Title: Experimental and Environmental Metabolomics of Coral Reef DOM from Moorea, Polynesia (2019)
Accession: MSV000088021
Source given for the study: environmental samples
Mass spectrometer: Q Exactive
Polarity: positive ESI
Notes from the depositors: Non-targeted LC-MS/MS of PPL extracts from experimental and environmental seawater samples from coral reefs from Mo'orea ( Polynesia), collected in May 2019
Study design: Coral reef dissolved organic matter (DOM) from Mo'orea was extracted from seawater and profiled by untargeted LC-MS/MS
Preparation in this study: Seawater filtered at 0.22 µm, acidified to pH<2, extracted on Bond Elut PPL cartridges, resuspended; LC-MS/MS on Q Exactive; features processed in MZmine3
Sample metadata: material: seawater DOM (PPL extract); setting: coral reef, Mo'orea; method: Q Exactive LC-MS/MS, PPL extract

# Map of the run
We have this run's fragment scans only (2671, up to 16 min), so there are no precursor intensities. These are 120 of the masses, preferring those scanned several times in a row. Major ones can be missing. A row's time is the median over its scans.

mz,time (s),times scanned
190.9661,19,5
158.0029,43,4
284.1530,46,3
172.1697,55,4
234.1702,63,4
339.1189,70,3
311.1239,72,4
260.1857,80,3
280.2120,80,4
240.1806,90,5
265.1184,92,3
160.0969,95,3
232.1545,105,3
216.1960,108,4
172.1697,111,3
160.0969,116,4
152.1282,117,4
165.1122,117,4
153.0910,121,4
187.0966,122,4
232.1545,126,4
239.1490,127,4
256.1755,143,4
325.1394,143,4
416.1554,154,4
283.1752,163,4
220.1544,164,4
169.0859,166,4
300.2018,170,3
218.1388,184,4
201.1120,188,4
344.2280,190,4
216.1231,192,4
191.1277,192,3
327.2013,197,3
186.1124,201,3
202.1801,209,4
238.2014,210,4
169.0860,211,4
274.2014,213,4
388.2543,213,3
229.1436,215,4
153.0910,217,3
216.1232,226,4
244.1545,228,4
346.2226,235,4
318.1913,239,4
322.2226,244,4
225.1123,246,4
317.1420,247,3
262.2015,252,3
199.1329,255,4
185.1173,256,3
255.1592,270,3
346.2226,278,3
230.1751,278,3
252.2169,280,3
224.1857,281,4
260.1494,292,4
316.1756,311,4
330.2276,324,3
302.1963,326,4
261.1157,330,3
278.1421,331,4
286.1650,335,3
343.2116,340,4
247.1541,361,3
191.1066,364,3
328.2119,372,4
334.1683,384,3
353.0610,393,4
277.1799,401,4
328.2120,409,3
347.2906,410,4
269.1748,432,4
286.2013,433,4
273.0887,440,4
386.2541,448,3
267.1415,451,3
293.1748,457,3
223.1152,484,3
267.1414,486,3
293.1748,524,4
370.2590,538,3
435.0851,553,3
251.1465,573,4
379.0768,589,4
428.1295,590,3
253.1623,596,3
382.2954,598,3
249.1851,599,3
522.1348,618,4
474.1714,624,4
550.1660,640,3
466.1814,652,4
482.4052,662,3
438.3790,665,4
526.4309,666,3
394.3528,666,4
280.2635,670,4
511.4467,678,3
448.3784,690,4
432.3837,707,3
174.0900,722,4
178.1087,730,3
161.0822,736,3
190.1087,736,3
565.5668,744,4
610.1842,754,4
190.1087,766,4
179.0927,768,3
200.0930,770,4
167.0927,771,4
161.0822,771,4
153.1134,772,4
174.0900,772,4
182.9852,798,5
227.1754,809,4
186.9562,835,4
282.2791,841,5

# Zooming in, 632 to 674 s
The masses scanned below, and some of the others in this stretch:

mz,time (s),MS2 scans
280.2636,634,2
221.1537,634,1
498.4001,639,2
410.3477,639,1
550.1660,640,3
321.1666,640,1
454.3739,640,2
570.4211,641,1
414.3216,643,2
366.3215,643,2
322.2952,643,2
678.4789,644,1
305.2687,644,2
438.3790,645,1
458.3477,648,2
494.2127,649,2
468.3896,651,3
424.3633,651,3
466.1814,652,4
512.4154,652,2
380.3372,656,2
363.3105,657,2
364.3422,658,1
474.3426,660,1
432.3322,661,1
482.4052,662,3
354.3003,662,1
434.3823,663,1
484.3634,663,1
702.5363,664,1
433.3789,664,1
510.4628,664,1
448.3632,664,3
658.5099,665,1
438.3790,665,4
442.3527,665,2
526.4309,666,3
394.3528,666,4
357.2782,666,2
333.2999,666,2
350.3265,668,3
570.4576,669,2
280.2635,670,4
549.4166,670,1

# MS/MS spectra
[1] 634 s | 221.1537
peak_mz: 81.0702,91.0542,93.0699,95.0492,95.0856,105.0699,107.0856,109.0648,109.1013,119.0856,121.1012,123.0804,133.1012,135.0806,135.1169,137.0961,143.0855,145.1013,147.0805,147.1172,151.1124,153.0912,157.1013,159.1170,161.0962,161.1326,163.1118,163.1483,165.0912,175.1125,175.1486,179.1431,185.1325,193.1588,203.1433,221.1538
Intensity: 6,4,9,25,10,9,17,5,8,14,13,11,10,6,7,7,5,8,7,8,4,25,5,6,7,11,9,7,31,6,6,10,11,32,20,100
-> C14H21O2+; most likely C14H20O2 as [M+H]+. No structure assigned.
Peak assignments: 221.1538 C14H21O2+ precursor; 203.1433 C14H19O+ loss of H2O; 193.1588 C13H21O+ loss of CO; 185.1325 C14H17+ loss of 2 H2O; 179.1431 C12H19O+ loss of C2H2O; 175.1486 C13H19+ loss of CH2O2; 175.1125 C12H15O+ loss of C2H6O; 165.0912 C10H13O2+ loss of C4H8; 163.1483 C12H19+ loss of C2H2O2; 163.1118 C11H15O+ loss of C3H6O; 161.1326 C12H17+ loss of C2H4O2; 161.0962 C11H13O+ loss of C3H8O; 159.1170 C12H15+ loss of C2H6O2; 157.1013 C12H13+; 153.0912 C9H13O2+ loss of C5H8; 151.1124 C10H15O+ loss of C4H6O; 147.1172 C11H15+ loss of C3H6O2; 147.0805 C10H11O+ loss of C4H10O; 145.1013 C11H13+ loss of C3H8O2; 143.0855 C11H11+; 137.0961 C9H13O+ loss of C5H8O; 135.1169 C10H15+ loss of C4H6O2; 135.0806 C9H11O+ loss of C5H10O; 119.0856 C9H11+; 109.1013 C8H13+; 109.0648 C7H9O+; 107.0856 C8H11+; 105.0699 C8H9+; 95.0856 C7H11+; 95.0492 C6H7O+; 93.0699 C7H9+; 91.0542 C7H7+; 81.0702 C6H9+

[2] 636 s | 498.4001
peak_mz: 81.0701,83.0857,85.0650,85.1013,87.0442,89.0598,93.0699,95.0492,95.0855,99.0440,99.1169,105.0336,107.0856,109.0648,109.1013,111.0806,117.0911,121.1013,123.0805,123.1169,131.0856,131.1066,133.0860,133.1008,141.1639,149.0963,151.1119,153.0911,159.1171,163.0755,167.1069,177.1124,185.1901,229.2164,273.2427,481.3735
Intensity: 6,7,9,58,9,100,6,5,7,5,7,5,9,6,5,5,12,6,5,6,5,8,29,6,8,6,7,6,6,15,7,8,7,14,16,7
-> C25H56NO8+; most likely C25H52O8 as [M+NH4]+. No structure assigned.
Peak assignments: 481.3735 C25H53O8+ loss of NH3; 273.2427 C16H33O3+; 229.2164 C14H29O2+; 185.1901 C12H25O+; 177.1124 C8H17O4+; 167.1069 C10H15O2+; 163.0755 C10H11O2+; 159.1171 C12H15+; 153.0911 C9H13O2+; 151.1119 C10H15O+; 141.1639 C10H21+; 131.1066 C7H15O2+; 131.0856 C10H11+; 123.1169 C9H15+; 117.0911 C6H13O2+; 111.0806 C7H11O+; 109.1013 C8H13+; 109.0648 C7H9O+; 107.0856 C8H11+; 105.0336 C7H5O+; 99.1169 C7H15+; 99.0440 C5H7O2+; 95.0855 C7H11+; 95.0492 C6H7O+; 93.0699 C7H9+; 89.0598 C4H9O2+; 87.0442 C4H7O2+; 85.1013 C6H13+; 85.0650 C5H9O+; 83.0857 C6H11+; 81.0701 C6H9+

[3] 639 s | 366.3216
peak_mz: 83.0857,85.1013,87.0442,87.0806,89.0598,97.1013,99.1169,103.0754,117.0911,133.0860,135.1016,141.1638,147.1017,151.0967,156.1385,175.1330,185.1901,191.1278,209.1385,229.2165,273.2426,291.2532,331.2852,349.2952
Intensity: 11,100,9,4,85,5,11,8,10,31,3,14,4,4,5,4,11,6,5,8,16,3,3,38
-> C19H44NO5+; most likely C19H40O5 as [M+NH4]+. No structure assigned.
Peak assignments: 349.2952 C19H41O5+ loss of NH3; 273.2426 C16H33O3+; 209.1385 C9H21O5+; 191.1278 C9H19O4+; 185.1901 C12H25O+; 175.1330 C9H19O3+; 156.1385 C9H18NO+; 141.1638 C10H21+; 117.0911 C6H13O2+; 103.0754 C5H11O2+; 99.1169 C7H15+; 97.1013 C7H13+; 87.0442 C4H7O2+; 85.1013 C6H13+; 83.0857 C6H11+

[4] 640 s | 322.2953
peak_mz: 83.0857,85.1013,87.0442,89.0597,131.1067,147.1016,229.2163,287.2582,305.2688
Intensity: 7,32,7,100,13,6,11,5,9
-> C17H40NO4+; most likely C17H36O4 as [M+NH4]+. No structure assigned.
Peak assignments: 305.2688 C17H37O4+ loss of NH3; 287.2582 C17H35O3+ loss of H2O + NH3; 229.2163 C14H29O2+; 147.1016 C7H15O3+; 131.1067 C7H15O2+; 87.0442 C4H7O2+; 85.1013 C6H13+; 83.0857 C6H11+
Chance of each structure for C17H36O4 [M+NH4]+: CCCCCCCCCCOCCOCCOCC(C)O (in silico): 0.16; something else: 0.84

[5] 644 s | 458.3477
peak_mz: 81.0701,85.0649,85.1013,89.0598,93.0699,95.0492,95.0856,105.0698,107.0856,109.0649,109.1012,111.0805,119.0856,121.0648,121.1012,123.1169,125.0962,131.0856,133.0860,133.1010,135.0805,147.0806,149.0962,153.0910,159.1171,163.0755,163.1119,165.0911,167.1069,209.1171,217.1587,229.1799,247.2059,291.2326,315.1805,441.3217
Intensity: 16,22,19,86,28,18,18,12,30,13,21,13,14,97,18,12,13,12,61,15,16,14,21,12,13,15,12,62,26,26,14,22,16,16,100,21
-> Ion formula C25H48NO6+; adduct and structure open.
Peak assignments: 441.3217 C25H45O6+ loss of NH3; 315.1805 C16H27O6+; 247.2059 C17H27O+; 229.1799 C13H25O3+; 217.1587 C15H21O+; 209.1171 C12H17O3+; 167.1069 C10H15O2+; 165.0911 C10H13O2+; 163.1119 C11H15O+; 163.0755 C10H11O2+; 159.1171 C12H15+; 153.0910 C9H13O2+; 147.0806 C10H11O+; 135.0805 C9H11O+; 131.0856 C10H11+; 125.0962 C8H13O+; 123.1169 C9H15+; 121.0648 C8H9O+; 119.0856 C9H11+; 111.0805 C7H11O+; 109.1012 C8H13+; 109.0649 C7H9O+; 107.0856 C8H11+; 105.0698 C8H9+; 95.0856 C7H11+; 95.0492 C6H7O+; 93.0699 C7H9+; 85.1013 C6H13+; 85.0649 C5H9O+; 81.0701 C6H9+

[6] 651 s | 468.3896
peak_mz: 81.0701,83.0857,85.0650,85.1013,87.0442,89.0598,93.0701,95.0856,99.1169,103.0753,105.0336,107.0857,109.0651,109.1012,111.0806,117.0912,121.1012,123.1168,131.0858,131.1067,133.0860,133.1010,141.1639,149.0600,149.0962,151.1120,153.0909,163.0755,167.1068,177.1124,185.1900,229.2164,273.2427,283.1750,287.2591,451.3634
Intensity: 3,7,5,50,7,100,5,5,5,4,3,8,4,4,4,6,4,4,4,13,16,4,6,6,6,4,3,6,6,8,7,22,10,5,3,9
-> C24H54NO7+; most likely C24H50O7 as [M+NH4]+. No structure assigned.
Peak assignments: 451.3634 C24H51O7+ loss of NH3; 283.1750 C12H27O7+; 229.2164 C14H29O2+; 185.1900 C12H25O+; 167.1068 C10H15O2+; 163.0755 C10H11O2+; 149.0600 C9H9O2+; 141.1639 C10H21+; 131.1067 C7H15O2+; 131.0858 C10H11+; 117.0912 C6H13O2+; 109.1012 C8H13+; 107.0857 C8H11+; 99.1169 C7H15+; 95.0856 C7H11+; 93.0701 C7H9+; 87.0442 C4H7O2+; 85.1013 C6H13+; 85.0650 C5H9O+; 83.0857 C6H11+

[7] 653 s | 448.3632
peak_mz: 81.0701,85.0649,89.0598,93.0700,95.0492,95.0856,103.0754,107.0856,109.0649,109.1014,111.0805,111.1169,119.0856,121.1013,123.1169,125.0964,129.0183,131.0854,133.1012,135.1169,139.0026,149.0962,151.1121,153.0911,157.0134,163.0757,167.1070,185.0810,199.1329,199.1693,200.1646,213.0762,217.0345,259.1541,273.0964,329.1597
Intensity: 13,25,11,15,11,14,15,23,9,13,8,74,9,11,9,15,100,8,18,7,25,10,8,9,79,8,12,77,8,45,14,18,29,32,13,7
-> Ion formula C24H50NO6+; adduct and structure open. Another ion of the same compound would help confirm this.
Peak assignments: 200.1646 C11H22NO2+; 199.1693 C12H23O2+; 199.1329 C11H19O3+; 185.0810 C9H13O4+; 167.1070 C10H15O2+; 163.0757 C10H11O2+; 153.0911 C9H13O2+; 151.1121 C10H15O+; 135.1169 C10H15+; 131.0854 C10H11+; 129.0183 C5H5O4+; 125.0964 C8H13O+; 123.1169 C9H15+; 119.0856 C9H11+; 111.1169 C8H15+; 111.0805 C7H11O+; 109.1014 C8H13+; 109.0649 C7H9O+; 107.0856 C8H11+; 103.0754 C5H11O2+; 95.0856 C7H11+; 95.0492 C6H7O+; 93.0700 C7H9+; 85.0649 C5H9O+; 81.0701 C6H9+

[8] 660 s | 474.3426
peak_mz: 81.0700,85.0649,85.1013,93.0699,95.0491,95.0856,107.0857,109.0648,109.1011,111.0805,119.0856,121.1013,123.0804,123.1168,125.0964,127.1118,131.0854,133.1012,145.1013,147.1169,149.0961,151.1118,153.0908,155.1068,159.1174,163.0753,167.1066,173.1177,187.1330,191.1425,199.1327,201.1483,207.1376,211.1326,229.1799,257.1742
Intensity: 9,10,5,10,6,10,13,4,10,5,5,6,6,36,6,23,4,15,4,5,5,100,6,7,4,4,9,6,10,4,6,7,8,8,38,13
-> C25H48NO7+; most likely C25H44O7 as [M+NH4]+. No structure assigned.
Peak assignments: 257.1742 C14H25O4+; 229.1799 C13H25O3+; 211.1326 C12H19O3+; 207.1376 C13H19O2+; 201.1483 C11H21O3+; 199.1327 C11H19O3+; 191.1425 C13H19O+; 187.1330 C10H19O3+; 173.1177 C9H17O3+; 167.1066 C10H15O2+; 163.0753 C10H11O2+; 159.1174 C12H15+; 155.1068 C9H15O2+; 153.0908 C9H13O2+; 151.1118 C10H15O+; 147.1169 C11H15+; 145.1013 C11H13+; 127.1118 C8H15O+; 125.0964 C8H13O+; 123.1168 C9H15+; 119.0856 C9H11+; 111.0805 C7H11O+; 109.1011 C8H13+; 109.0648 C7H9O+; 107.0857 C8H11+; 95.0856 C7H11+; 95.0491 C6H7O+; 93.0699 C7H9+; 85.1013 C6H13+; 85.0649 C5H9O+; 81.0700 C6H9+

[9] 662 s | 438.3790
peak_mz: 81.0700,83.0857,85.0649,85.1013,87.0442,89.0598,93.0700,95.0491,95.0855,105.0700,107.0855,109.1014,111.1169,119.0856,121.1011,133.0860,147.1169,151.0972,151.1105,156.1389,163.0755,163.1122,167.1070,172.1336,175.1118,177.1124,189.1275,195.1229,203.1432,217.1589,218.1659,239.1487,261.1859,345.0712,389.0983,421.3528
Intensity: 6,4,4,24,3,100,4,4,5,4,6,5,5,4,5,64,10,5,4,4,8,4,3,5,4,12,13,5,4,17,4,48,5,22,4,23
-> C23H52NO6+; most likely C23H48O6 as [M+NH4]+. No structure assigned.
Peak assignments: 421.3528 C23H49O6+ loss of NH3; 239.1487 C10H23O6+; 217.1589 C15H21O+; 203.1432 C14H19O+; 195.1229 C8H19O5+; 189.1275 C13H17O+; 175.1118 C12H15O+; 172.1336 C9H18NO2+; 151.0972 C6H15O4+; 147.1169 C11H15+; 119.0856 C9H11+; 111.1169 C8H15+; 109.1014 C8H13+; 107.0855 C8H11+; 95.0855 C7H11+; 95.0491 C6H7O+; 85.1013 C6H13+; 85.0649 C5H9O+; 81.0700 C6H9+

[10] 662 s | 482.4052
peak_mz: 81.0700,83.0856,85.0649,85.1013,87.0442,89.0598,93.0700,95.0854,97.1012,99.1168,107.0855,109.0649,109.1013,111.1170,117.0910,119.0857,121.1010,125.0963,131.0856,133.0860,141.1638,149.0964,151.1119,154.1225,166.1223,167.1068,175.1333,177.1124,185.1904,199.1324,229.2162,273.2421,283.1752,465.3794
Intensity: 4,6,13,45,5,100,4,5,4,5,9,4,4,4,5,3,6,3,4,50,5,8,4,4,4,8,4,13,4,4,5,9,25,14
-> C25H56NO7+; most likely C25H52O7 as [M+NH4]+. No structure assigned.
Peak assignments: 465.3794 C25H53O7+ loss of NH3; 283.1752 C12H27O7+; 229.2162 C14H29O2+; 167.1068 C10H15O2+; 154.1225 C9H16NO+; 141.1638 C10H21+; 131.0856 C10H11+; 117.0910 C6H13O2+; 109.1013 C8H13+; 107.0855 C8H11+; 99.1168 C7H15+; 97.1012 C7H13+; 95.0854 C7H11+; 93.0700 C7H9+; 87.0442 C4H7O2+; 85.1013 C6H13+; 85.0649 C5H9O+; 83.0856 C6H11+; 81.0700 C6H9+

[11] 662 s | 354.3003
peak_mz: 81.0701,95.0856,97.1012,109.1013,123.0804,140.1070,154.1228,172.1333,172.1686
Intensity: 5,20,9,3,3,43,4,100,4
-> C21H40NO3+; most likely C21H39NO3 as [M+H]+. No structure assigned.
Peak assignments: 172.1333 C9H18NO2+; 154.1228 C9H16NO+; 140.1070 C8H14NO+; 97.1012 C7H13+; 95.0856 C7H11+; 81.0701 C6H9+

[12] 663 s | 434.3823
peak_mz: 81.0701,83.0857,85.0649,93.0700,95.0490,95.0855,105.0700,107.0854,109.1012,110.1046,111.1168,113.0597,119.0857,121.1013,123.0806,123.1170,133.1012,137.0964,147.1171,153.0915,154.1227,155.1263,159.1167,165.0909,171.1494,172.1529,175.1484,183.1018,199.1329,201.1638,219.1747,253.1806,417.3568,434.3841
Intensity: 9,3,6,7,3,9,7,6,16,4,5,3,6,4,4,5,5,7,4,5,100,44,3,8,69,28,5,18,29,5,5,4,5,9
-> Ion formula C27H49N2O2+; adduct and structure open. What was isolated is the M+1 isotope of that ion.

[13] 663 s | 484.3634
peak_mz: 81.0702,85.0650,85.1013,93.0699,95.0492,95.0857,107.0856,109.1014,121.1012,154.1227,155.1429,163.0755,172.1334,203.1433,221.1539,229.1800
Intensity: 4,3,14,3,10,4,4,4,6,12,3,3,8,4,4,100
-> Ion formula C27H50NO6+; adduct and structure open.
Peak assignments: 229.1800 C13H25O3+; 203.1433 C14H19O+; 172.1334 C9H18NO2+; 154.1227 C9H16NO+; 107.0856 C8H11+; 95.0857 C7H11+; 95.0492 C6H7O+; 85.1013 C6H13+

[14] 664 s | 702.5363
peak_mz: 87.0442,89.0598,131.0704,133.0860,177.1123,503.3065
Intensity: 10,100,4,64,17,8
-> Best ion formula, uncertain: C35H76NO12+.
Peak assignments: 503.3065 C22H47O12+; 177.1123 C8H17O4+; 89.0598 C4H9O2+; 87.0442 C4H7O2+
Chance of each structure for C35H72O12 [M+NH4]+: CCCCCCCCCCCCCOCCOCCOCCOCCOCCOCCOCCOCCOCCOCCOCCO: 0.41; something else: 0.59

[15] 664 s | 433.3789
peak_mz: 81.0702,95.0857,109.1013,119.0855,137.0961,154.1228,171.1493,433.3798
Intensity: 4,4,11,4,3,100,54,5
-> Ion formula C27H49N2O2+; adduct and structure open.
Peak assignments: 433.3798 C27H49N2O2+ precursor; 171.1493 C9H19N2O+; 154.1228 C9H16NO+; 109.1013 C8H13+

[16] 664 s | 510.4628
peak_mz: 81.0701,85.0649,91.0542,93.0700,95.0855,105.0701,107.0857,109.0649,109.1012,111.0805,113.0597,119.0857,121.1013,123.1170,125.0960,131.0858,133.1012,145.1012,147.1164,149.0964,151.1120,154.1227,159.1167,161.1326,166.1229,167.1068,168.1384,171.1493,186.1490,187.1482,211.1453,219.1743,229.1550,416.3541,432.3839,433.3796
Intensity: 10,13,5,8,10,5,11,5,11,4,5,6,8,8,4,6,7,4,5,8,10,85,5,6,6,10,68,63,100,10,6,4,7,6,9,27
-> Formula candidates: C30H60N3O3+, score 0.63. Top candidate: [M+H]+ of C30H59N3O3. Assuming C30H60N3O3+: fragments: 433.3796 C27H49N2O2+, 432.3839 C28H50NO2+, 229.1550 C11H21N2O3+, 219.1743 C15H23O+, 187.1482 C14H19+, 186.1490 C10H20NO2+, 171.1493 C9H19N2O+, 168.1384 C10H18NO+, 167.1068 C10H15O2+, 166.1229 C10H16NO+, 161.1326 C12H17+, 159.1167 C12H15+, 154.1227 C9H16NO+, 151.1120 C10H15O+, 147.1164 C11H15+, 145.1012 C11H13+, 131.0858 C10H11+, 125.0960 C8H13O+, 123.1170 C9H15+, 119.0857 C9H11+, 113.0597 C6H9O2+, 111.0805 C7H11O+, 109.1012 C8H13+, 109.0649 C7H9O+, 107.0857 C8H11+, 105.0701 C8H9+, 95.0855 C7H11+, 93.0700 C7H9+, 91.0542 C7H7+, 85.0649 C5H9O+, 81.0701 C6H9+.

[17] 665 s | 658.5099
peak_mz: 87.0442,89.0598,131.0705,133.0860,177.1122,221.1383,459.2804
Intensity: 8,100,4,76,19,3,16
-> C33H72NO11+; most likely C33H68O11 as [M+NH4]+. No structure assigned. Class: Organooxygen compounds.
Peak assignments: 459.2804 C20H43O11+; 177.1122 C8H17O4+; 89.0598 C4H9O2+; 87.0442 C4H7O2+
Chance of each structure for C33H68O11 [M+NH4]+: C13-Alcohol-10-ethoxylate, CCCCCCCCCCCCCOCCOCCOCCOCCOCCOCCOCCOCCOCCOCCO: 0.23; CCCCCCCCCCCC(C)OCCOCCOCCOCCOCCOCCOCCOCCOCCOCCO: 0.20; CC(C)CCCCCCCCCCOCCOCCOCCOCCOCCOCCOCCOCCOCCOCCO: 0.05; something else: 0.52

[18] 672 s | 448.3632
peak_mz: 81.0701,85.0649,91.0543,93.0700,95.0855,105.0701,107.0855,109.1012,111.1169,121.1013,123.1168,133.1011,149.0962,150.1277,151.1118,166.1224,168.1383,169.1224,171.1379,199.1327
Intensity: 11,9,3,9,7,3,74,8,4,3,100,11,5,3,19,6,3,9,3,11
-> C24H50NO6+; most likely C24H46O6 as [M+NH4]+. No structure assigned. A better scan would help confirm this.
Peak assignments: 199.1327 C11H19O3+; 169.1224 C10H17O2+; 166.1224 C10H16NO+; 151.1118 C10H15O+; 123.1168 C9H15+; 109.1012 C8H13+; 107.0855 C8H11+; 95.0855 C7H11+; 93.0700 C7H9+; 85.0649 C5H9O+; 81.0701 C6H9+

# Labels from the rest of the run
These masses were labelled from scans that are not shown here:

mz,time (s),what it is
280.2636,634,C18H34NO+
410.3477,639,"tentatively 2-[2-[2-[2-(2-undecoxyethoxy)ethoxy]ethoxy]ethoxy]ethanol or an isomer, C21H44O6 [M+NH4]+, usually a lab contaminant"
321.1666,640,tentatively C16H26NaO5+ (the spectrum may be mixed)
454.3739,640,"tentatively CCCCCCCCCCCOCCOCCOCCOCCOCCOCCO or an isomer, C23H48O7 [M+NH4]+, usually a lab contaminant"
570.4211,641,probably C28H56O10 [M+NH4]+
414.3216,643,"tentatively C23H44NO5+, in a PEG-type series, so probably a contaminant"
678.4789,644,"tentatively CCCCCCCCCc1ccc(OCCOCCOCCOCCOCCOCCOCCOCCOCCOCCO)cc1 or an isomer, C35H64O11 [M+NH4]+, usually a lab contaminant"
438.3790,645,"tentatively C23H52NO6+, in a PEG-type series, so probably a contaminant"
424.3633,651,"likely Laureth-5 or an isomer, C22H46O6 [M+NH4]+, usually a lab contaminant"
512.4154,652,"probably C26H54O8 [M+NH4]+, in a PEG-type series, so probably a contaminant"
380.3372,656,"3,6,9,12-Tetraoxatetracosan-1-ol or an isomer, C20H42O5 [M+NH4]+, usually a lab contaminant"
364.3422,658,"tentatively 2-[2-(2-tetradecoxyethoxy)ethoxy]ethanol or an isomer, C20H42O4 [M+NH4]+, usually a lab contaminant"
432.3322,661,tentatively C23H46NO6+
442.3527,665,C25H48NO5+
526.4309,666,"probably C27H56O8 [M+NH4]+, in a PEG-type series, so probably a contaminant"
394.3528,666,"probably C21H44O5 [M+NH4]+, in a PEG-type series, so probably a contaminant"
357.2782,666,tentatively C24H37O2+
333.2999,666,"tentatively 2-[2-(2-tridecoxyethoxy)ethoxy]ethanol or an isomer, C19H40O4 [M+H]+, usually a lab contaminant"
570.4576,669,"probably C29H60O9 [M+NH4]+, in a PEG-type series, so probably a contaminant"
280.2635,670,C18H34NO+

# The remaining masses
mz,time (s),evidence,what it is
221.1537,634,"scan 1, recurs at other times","probably C14H20O2 [M+H]+ (perhaps background, or a peak's tail)"
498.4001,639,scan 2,"probably C25H52O8 [M+NH4]+, in a PEG-type series, so probably a contaminant"
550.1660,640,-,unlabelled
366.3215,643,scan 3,"probably C19H40O5 [M+NH4]+, in a PEG-type series, so probably a contaminant"
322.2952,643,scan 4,"probably C17H36O4 [M+NH4]+, in a PEG-type series, so probably a contaminant"
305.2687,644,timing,"probably [M+H]+ of the molecule that gives 322.2952 (C17H36O4), in a PEG-type series, so probably a contaminant"
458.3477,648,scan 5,"C25H48NO6+, in a PEG-type series, so probably a contaminant"
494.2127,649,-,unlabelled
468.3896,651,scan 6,"probably C24H50O7 [M+NH4]+, in a PEG-type series, so probably a contaminant"
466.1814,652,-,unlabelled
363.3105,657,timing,"probably [M+H]+ of the molecule that gives 380.3372 (3,6,9,12-Tetraoxatetracosan-1-ol or an isomer), usually a lab contaminant"
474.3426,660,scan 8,probably C25H44O7 [M+NH4]+
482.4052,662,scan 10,"probably C25H52O7 [M+NH4]+, in a PEG-type series, so probably a contaminant"
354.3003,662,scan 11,probably C21H39NO3 [M+H]+
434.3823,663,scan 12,perhaps an isotope peak of C27H49N2O2+
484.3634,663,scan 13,C27H50NO6+
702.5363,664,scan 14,tentatively C35H76NO12+
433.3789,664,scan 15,C27H49N2O2+
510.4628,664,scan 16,unlabelled
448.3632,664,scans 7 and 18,probably C24H46O6 [M+NH4]+
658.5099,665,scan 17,probably C33H68O11 [M+NH4]+
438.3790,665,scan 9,"probably C23H48O6 [M+NH4]+, in a PEG-type series, so probably a contaminant"
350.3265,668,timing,"probably [M+NH4]+ of the molecule that gives 333.2999 (tentatively 2-[2-(2-tridecoxyethoxy)ethoxy]ethanol or an isomer), usually a lab contaminant"
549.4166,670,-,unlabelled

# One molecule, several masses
- At 643 s, 2 masses probably come from one molecule, C17H36O4, in a PEG-type series, so probably a contaminant: 322.2952 [M+NH4]+ and 305.2687 [M+H]+.
- At 656 s, 2 masses probably come from one molecule, 3,6,9,12-Tetraoxatetracosan-1-ol or an isomer (C20H42O5), usually a lab contaminant: 380.3372 [M+NH4]+ and 363.3105 [M+H]+.
- At 666 s, 2 masses probably come from one molecule, tentatively 2-[2-(2-tridecoxyethoxy)ethoxy]ethanol or an isomer (C19H40O4), usually a lab contaminant: 333.2999 [M+H]+ and 350.3265 [M+NH4]+.